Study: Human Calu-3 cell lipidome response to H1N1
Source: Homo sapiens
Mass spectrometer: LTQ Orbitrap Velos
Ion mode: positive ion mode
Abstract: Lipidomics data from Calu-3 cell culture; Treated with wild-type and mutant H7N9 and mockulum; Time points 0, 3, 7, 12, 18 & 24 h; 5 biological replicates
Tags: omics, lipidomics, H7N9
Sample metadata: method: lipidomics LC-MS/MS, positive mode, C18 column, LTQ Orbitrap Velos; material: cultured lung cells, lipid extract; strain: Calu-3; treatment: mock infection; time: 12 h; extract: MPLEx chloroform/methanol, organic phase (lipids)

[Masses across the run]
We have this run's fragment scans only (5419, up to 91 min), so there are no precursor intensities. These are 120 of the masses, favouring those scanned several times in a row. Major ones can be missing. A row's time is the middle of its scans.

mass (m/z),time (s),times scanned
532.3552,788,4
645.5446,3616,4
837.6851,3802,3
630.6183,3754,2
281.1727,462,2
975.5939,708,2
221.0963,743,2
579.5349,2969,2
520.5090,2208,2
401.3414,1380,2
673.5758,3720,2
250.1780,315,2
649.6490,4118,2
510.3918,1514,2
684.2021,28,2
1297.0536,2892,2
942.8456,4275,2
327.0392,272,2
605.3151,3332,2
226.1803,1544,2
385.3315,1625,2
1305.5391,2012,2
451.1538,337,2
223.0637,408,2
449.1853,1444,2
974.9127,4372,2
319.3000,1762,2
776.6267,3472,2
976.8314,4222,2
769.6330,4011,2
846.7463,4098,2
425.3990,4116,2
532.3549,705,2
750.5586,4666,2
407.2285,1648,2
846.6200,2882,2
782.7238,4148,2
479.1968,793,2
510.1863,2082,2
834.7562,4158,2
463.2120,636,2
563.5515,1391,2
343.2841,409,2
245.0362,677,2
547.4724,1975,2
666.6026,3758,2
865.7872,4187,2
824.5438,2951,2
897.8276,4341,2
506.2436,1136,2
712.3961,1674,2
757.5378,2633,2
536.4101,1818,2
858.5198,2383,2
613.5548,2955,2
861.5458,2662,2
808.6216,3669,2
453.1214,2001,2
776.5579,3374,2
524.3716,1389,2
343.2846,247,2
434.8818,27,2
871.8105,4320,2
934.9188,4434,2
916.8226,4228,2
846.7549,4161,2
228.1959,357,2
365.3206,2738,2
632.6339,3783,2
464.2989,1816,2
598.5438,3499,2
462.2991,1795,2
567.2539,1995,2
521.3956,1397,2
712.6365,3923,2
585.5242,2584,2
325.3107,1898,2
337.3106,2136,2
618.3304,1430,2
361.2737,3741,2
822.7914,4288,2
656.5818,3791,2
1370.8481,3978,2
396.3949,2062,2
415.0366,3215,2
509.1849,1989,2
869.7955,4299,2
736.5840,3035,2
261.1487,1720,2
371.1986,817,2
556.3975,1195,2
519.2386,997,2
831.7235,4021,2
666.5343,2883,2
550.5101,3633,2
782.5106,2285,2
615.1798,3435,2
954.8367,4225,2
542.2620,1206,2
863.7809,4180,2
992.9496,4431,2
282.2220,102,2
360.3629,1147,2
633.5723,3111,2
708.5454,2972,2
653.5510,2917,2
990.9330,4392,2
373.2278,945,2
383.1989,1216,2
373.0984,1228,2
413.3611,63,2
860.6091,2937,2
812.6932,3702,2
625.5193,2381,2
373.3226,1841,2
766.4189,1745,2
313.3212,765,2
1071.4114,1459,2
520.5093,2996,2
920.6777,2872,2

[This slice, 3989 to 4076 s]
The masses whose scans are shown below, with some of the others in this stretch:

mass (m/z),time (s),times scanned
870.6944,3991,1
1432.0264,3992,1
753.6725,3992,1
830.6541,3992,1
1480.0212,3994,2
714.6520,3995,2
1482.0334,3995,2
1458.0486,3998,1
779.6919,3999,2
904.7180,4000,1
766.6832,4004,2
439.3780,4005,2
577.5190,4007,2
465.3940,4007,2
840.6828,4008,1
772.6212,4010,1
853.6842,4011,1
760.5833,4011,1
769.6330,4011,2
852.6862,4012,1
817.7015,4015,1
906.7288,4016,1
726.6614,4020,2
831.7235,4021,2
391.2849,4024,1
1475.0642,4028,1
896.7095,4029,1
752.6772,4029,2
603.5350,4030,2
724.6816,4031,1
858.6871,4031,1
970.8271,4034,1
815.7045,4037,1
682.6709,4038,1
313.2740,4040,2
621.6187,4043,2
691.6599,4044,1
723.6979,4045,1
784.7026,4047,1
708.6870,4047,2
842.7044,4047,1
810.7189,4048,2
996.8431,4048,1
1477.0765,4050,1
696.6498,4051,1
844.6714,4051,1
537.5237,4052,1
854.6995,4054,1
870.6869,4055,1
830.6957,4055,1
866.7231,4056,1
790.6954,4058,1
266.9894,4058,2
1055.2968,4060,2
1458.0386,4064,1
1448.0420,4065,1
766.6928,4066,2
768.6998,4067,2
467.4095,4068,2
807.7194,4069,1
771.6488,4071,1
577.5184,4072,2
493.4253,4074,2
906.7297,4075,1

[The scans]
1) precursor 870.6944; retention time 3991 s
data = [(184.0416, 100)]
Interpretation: Best ion formula, uncertain: C50H97NO8P+. Some main peaks are unassigned, so the spectrum may be mixed.

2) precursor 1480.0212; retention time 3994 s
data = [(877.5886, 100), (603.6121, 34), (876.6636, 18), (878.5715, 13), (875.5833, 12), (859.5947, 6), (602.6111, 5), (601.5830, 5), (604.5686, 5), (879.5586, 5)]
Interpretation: Best ion formula, uncertain: C81H150NaO17P2+. This scan alone may not settle the call. Some main peaks are unassigned, so the spectrum may be mixed.

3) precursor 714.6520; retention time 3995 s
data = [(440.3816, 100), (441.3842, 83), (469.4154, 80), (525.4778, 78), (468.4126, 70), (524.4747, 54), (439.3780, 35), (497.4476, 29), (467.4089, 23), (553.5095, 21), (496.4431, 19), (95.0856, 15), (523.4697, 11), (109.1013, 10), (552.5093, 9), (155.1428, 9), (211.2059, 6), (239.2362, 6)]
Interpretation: Best ion formula, uncertain: C43H86NO6+. The selected precursor is its M+2 isotope peak.

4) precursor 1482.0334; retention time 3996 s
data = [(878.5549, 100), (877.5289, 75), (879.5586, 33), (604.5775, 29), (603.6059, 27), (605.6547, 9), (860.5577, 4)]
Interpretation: Best ion formula, uncertain: C81H150NaO17P2+. The selected precursor is its M+2 isotope peak.

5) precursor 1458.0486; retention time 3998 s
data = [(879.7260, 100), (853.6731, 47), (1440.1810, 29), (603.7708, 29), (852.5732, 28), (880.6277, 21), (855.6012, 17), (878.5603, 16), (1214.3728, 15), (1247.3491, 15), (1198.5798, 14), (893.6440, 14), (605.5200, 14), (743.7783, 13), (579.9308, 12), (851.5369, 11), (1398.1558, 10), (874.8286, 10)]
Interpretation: Best ion formula, uncertain: C81H151O17P2+. Another ion of the same compound would help confirm this. Some main peaks are unassigned, so the spectrum may be mixed.

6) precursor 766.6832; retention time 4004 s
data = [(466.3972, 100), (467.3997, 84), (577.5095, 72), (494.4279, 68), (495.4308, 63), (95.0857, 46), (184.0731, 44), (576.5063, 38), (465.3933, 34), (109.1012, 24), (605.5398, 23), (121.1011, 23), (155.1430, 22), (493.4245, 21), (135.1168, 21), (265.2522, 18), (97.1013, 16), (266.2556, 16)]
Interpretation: By mass alone: 155.1430 C10H19O+, 135.1168 C10H15+, 121.1011 C9H13+, 109.1012 C8H13+, 97.1013 C7H13+, 95.0857 C7H11+. Formula: undetermined. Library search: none.

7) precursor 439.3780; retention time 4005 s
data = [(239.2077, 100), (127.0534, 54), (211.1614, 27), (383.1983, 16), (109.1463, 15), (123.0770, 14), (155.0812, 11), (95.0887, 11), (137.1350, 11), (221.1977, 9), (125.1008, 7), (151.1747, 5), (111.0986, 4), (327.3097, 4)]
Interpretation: Ion formula C27H51O4+; adduct and structure open. This scan alone may not settle the call.

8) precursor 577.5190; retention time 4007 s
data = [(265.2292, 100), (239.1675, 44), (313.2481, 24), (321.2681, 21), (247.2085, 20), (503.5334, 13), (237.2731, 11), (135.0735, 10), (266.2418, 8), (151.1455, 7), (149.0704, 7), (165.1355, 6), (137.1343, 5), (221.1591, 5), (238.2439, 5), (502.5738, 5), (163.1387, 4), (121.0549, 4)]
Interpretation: Ion formula C37H69O4+; adduct and structure open. This scan alone may not settle the call.

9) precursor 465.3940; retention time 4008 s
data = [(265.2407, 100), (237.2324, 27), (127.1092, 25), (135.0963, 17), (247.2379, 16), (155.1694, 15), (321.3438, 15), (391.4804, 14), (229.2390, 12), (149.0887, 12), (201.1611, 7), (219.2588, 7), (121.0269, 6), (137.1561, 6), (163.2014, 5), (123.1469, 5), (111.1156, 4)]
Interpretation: Ion formula C29H53O4+; adduct and structure open. This scan alone may not settle the call.

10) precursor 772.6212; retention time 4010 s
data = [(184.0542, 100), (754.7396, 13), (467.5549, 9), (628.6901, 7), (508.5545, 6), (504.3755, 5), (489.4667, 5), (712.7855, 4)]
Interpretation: Best ion formula, uncertain: C44H87NO7P+. Some main peaks are unassigned, so the spectrum may be mixed.

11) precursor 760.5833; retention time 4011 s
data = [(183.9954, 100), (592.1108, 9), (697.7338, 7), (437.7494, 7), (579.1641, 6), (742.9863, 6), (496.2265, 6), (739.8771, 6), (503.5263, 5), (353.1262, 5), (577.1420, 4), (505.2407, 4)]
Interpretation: Tentatively the lipid PC 34:1 (C42H82NO8P, [M+H]+).

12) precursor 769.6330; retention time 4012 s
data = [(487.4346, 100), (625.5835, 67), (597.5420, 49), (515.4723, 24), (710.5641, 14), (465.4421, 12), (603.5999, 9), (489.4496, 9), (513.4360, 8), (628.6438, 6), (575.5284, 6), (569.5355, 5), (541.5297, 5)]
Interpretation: C47H86NaO6+; most likely C47H86O6 as [M+Na]+. No structure assigned. This scan alone may not settle the call.
Peak assignments: 597.5420 C44H69+ | 541.5297 C36H70NaO+ | 489.4496 C29H61O5+ | 487.4346 C29H59O5+

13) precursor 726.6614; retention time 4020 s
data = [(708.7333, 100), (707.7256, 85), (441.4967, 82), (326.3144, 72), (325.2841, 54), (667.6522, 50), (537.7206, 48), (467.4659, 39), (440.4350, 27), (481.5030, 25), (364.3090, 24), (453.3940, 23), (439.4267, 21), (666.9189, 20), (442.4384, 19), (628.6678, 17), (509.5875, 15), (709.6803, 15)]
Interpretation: Best ion formula, uncertain: C44H88NO6+.

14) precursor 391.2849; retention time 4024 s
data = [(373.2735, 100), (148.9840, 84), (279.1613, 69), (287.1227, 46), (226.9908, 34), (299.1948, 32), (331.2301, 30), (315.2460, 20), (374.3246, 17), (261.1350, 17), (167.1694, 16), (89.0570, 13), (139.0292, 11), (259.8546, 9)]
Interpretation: Best ion formula, uncertain: C24H39O4+.

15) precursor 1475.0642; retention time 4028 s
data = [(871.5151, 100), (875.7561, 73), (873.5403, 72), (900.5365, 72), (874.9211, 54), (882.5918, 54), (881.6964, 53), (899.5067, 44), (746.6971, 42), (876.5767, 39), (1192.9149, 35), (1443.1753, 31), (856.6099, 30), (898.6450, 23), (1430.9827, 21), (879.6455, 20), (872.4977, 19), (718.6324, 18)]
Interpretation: Best ion formula, uncertain: C81H154NO17P2+. Another ion of the same compound would help confirm this. Some main peaks are unassigned, so the spectrum may be mixed.

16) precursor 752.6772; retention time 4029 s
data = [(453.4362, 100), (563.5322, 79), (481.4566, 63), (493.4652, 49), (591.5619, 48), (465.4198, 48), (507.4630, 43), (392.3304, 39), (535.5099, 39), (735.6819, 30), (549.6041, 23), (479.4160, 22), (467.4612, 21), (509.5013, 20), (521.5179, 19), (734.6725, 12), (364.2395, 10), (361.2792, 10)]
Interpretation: Ion formula C46H90NO6+; adduct and structure open. This scan alone may not settle the call.

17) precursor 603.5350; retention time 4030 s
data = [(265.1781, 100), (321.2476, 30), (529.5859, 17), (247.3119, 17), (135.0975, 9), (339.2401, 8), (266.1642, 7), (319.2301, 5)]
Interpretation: Best ion formula, uncertain: C39H71O4+.

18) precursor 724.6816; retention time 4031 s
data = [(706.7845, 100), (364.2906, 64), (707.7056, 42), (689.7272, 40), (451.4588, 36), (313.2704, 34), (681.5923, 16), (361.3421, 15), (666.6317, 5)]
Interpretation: Best ion formula, uncertain: C45H90NO5+. Some main peaks are unassigned, so the spectrum may be mixed.

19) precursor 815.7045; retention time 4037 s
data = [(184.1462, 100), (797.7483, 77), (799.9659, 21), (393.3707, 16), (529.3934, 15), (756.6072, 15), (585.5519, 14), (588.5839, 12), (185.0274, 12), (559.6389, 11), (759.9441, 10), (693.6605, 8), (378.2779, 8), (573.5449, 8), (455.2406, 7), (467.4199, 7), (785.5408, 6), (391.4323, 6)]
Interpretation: Best ion formula, uncertain: C47H96N2O6P+. This scan alone may not settle the call.

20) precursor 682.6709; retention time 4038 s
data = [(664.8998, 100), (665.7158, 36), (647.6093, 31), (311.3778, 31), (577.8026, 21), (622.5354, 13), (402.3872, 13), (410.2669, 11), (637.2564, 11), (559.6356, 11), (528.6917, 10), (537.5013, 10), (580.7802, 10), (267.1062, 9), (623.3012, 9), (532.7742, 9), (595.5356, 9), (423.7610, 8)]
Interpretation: Best ion formula, uncertain: C43H88NO4+. This scan alone may not settle the call.

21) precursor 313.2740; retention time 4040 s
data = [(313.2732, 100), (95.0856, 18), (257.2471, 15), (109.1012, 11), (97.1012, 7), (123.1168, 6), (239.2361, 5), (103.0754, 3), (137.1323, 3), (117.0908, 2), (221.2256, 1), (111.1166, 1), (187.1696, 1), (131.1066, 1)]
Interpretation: Ion formula C19H37O3+; adduct and structure open.
Peak assignments: 313.2732 C19H37O3+ (precursor) | 257.2471 C16H33O2+ | 239.2361 C16H31O+ | 221.2256 C16H29+ | 187.1696 C11H23O2+ | 137.1323 C10H17+ | 131.1066 C7H15O2+ | 123.1168 C9H15+ | 117.0908 C6H13O2+ | 111.1166 C8H15+ | 109.1012 C8H13+ | 103.0754 C5H11O2+ | 97.1012 C7H13+ | 95.0856 C7H11+

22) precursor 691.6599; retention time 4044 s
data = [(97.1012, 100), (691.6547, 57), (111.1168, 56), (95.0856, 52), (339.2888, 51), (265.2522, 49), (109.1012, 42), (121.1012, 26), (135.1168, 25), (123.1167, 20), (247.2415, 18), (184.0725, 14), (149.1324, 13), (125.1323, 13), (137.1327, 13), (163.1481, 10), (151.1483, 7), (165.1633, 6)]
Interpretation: Formula candidates: C45H87O4+, score 0.88. If right, neutral C45H86O4, [M+H]+. Under C45H87O4+: fragments: 339.2888 C21H39O3+, 265.2522 C18H33O+, 247.2415 C18H31+, 165.1633 C12H21+, 163.1481 C12H19+, 151.1483 C11H19+, 149.1324 C11H17+, 137.1327 C10H17+, 135.1168 C10H15+, 125.1323 C9H17+, 123.1167 C9H15+, 121.1012 C9H13+, 111.1168 C8H15+, 109.1012 C8H13+, 97.1012 C7H13+, 95.0856 C7H11+. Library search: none.

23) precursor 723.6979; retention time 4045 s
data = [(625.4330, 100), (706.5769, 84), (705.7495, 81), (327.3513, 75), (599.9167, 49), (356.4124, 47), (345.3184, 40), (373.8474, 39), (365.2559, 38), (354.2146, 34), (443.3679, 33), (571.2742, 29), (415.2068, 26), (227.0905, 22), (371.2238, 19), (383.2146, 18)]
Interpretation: Best ion formula, uncertain: C45H91N2O4+. Another ion of the same compound would help confirm this.

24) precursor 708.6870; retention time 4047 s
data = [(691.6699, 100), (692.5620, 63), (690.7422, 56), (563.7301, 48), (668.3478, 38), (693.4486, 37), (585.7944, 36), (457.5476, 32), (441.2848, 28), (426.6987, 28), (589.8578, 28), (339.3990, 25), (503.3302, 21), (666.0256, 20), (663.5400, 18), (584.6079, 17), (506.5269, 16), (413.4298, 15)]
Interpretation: Best ion formula, uncertain: C45H90NO4+. Some main peaks are unassigned, so the spectrum may be mixed.

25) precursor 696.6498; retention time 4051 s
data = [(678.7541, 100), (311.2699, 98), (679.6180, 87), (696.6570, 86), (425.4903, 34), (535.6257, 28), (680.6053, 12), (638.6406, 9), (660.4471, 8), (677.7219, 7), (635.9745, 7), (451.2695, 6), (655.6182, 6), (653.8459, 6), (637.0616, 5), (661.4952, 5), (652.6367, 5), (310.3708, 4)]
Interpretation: Reads as inorganic or metal-containing ion.

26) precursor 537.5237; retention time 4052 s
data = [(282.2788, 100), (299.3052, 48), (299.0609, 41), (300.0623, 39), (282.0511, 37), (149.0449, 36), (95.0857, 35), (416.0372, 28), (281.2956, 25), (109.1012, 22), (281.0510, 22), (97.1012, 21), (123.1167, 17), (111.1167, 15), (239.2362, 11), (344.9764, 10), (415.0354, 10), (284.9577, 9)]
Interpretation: By mass alone: 123.1167 C9H15+, 111.1167 C8H15+, 109.1012 C8H13+, 97.1012 C7H13+, 95.0857 C7H11+. Formula: undetermined. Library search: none.

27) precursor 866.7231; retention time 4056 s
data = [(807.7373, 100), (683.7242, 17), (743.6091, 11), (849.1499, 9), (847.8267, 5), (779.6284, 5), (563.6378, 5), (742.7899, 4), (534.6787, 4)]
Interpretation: Best ion formula, uncertain: C55H96NO6+.

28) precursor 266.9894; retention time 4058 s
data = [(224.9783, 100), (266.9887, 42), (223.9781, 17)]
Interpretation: Reads as inorganic or metal-containing ion.

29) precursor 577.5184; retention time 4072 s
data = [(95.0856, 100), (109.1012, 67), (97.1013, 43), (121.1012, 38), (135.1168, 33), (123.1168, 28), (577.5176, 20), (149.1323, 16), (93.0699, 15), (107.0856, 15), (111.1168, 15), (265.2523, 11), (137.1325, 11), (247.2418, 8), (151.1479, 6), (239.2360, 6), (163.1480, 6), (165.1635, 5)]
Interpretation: Ion formula C37H69O4+; adduct and structure open.
Peak assignments: 577.5176 C37H69O4+ (precursor) | 265.2523 C18H33O+ | 247.2418 C18H31+ | 239.2360 C16H31O+ | 165.1635 C12H21+ | 163.1480 C12H19+ | 151.1479 C11H19+ | 149.1323 C11H17+ | 137.1325 C10H17+ | 135.1168 C10H15+ | 123.1168 C9H15+ | 121.1012 C9H13+ | 111.1168 C8H15+ | 109.1012 C8H13+ | 107.0856 C8H11+ | 97.1013 C7H13+ | 95.0856 C7H11+ | 93.0699 C7H9+

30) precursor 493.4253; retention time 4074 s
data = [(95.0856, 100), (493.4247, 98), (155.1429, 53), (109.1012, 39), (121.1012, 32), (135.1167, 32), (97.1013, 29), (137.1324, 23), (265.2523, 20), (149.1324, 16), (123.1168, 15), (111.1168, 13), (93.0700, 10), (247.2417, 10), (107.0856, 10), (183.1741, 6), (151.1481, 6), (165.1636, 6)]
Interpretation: Ion formula C31H57O4+; adduct and structure open.
Peak assignments: 493.4247 C31H57O4+ (precursor) | 265.2523 C18H33O+ | 247.2417 C18H31+ | 183.1741 C12H23O+ | 165.1636 C12H21+ | 155.1429 C10H19O+ | 151.1481 C11H19+ | 149.1324 C11H17+ | 137.1324 C10H17+ | 135.1167 C10H15+ | 123.1168 C9H15+ | 121.1012 C9H13+ | 111.1168 C8H15+ | 109.1012 C8H13+ | 107.0856 C8H11+ | 97.1013 C7H13+ | 95.0856 C7H11+ | 93.0700 C7H9+

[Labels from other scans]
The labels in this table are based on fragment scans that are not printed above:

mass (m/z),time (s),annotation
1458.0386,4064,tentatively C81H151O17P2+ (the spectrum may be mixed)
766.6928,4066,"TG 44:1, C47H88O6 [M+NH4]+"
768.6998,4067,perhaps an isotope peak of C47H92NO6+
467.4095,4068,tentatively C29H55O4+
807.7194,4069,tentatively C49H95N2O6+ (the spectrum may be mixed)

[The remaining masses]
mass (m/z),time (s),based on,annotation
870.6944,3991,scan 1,tentatively C50H97NO8P+ (the spectrum may be mixed)
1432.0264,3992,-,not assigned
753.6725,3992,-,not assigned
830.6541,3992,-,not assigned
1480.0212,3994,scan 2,tentatively C81H150NaO17P2+ (the spectrum may be mixed)
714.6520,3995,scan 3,perhaps an isotope peak of C43H86NO6+
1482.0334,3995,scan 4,perhaps an isotope peak of C81H150NaO17P2+
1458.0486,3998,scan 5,tentatively C81H151O17P2+ (the spectrum may be mixed)
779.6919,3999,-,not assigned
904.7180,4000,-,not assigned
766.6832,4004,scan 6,not assigned
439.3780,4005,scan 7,probably C27H51O4+
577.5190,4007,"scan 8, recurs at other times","probably C37H69O4+ (perhaps background, or a peak's tail)"
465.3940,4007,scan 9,probably C29H53O4+
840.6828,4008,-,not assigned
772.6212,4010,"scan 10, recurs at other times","tentatively C44H87NO7P+ (the spectrum may be mixed) (perhaps background, or a peak's tail)"
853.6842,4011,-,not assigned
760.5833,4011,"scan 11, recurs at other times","tentatively PC 34:1, C42H82NO8P [M+H]+ (perhaps background, or a peak's tail)"
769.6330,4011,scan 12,probably C47H86O6 [M+Na]+
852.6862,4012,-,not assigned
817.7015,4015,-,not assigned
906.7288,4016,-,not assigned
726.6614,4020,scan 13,tentatively C44H88NO6+
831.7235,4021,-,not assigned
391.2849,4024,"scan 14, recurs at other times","tentatively C24H39O4+ (perhaps background, or a peak's tail)"
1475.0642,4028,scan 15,tentatively C81H154NO17P2+ (the spectrum may be mixed)
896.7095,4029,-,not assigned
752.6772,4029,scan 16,probably C46H90NO6+
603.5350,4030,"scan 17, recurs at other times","tentatively C39H71O4+ (perhaps background, or a peak's tail)"
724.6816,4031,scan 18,tentatively C45H90NO5+ (the spectrum may be mixed)
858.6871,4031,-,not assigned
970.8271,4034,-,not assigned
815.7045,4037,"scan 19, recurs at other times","tentatively C47H96N2O6P+ (perhaps background, or a peak's tail)"
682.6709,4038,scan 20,tentatively C43H88NO4+
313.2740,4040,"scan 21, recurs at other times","C19H37O3+ (perhaps background, or a peak's tail)"
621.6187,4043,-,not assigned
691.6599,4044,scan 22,not assigned
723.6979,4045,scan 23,tentatively C45H91N2O4+
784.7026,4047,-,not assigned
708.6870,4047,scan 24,tentatively C45H90NO4+ (the spectrum may be mixed)
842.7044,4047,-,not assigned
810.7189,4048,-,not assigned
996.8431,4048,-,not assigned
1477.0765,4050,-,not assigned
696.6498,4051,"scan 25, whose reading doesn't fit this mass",not assigned
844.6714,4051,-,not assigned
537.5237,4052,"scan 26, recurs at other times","not assigned (perhaps background, or a peak's tail)"
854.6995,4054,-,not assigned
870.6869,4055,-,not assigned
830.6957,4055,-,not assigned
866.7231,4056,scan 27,tentatively C55H96NO6+
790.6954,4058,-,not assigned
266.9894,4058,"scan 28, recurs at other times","probably an inorganic or metal-containing ion (perhaps background, or a peak's tail)"
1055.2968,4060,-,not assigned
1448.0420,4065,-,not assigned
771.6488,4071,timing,probably [M+Na]+ of the molecule that gives 766.6928 (TG 44:1)
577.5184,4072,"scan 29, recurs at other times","C37H69O4+ (perhaps background, or a peak's tail)"
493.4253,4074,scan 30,C31H57O4+
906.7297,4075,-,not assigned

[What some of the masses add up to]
- At 4066 s, 2 masses probably come from one molecule, TG 44:1 (C47H88O6): 766.6928 [M+NH4]+ and 771.6488 [M+Na]+.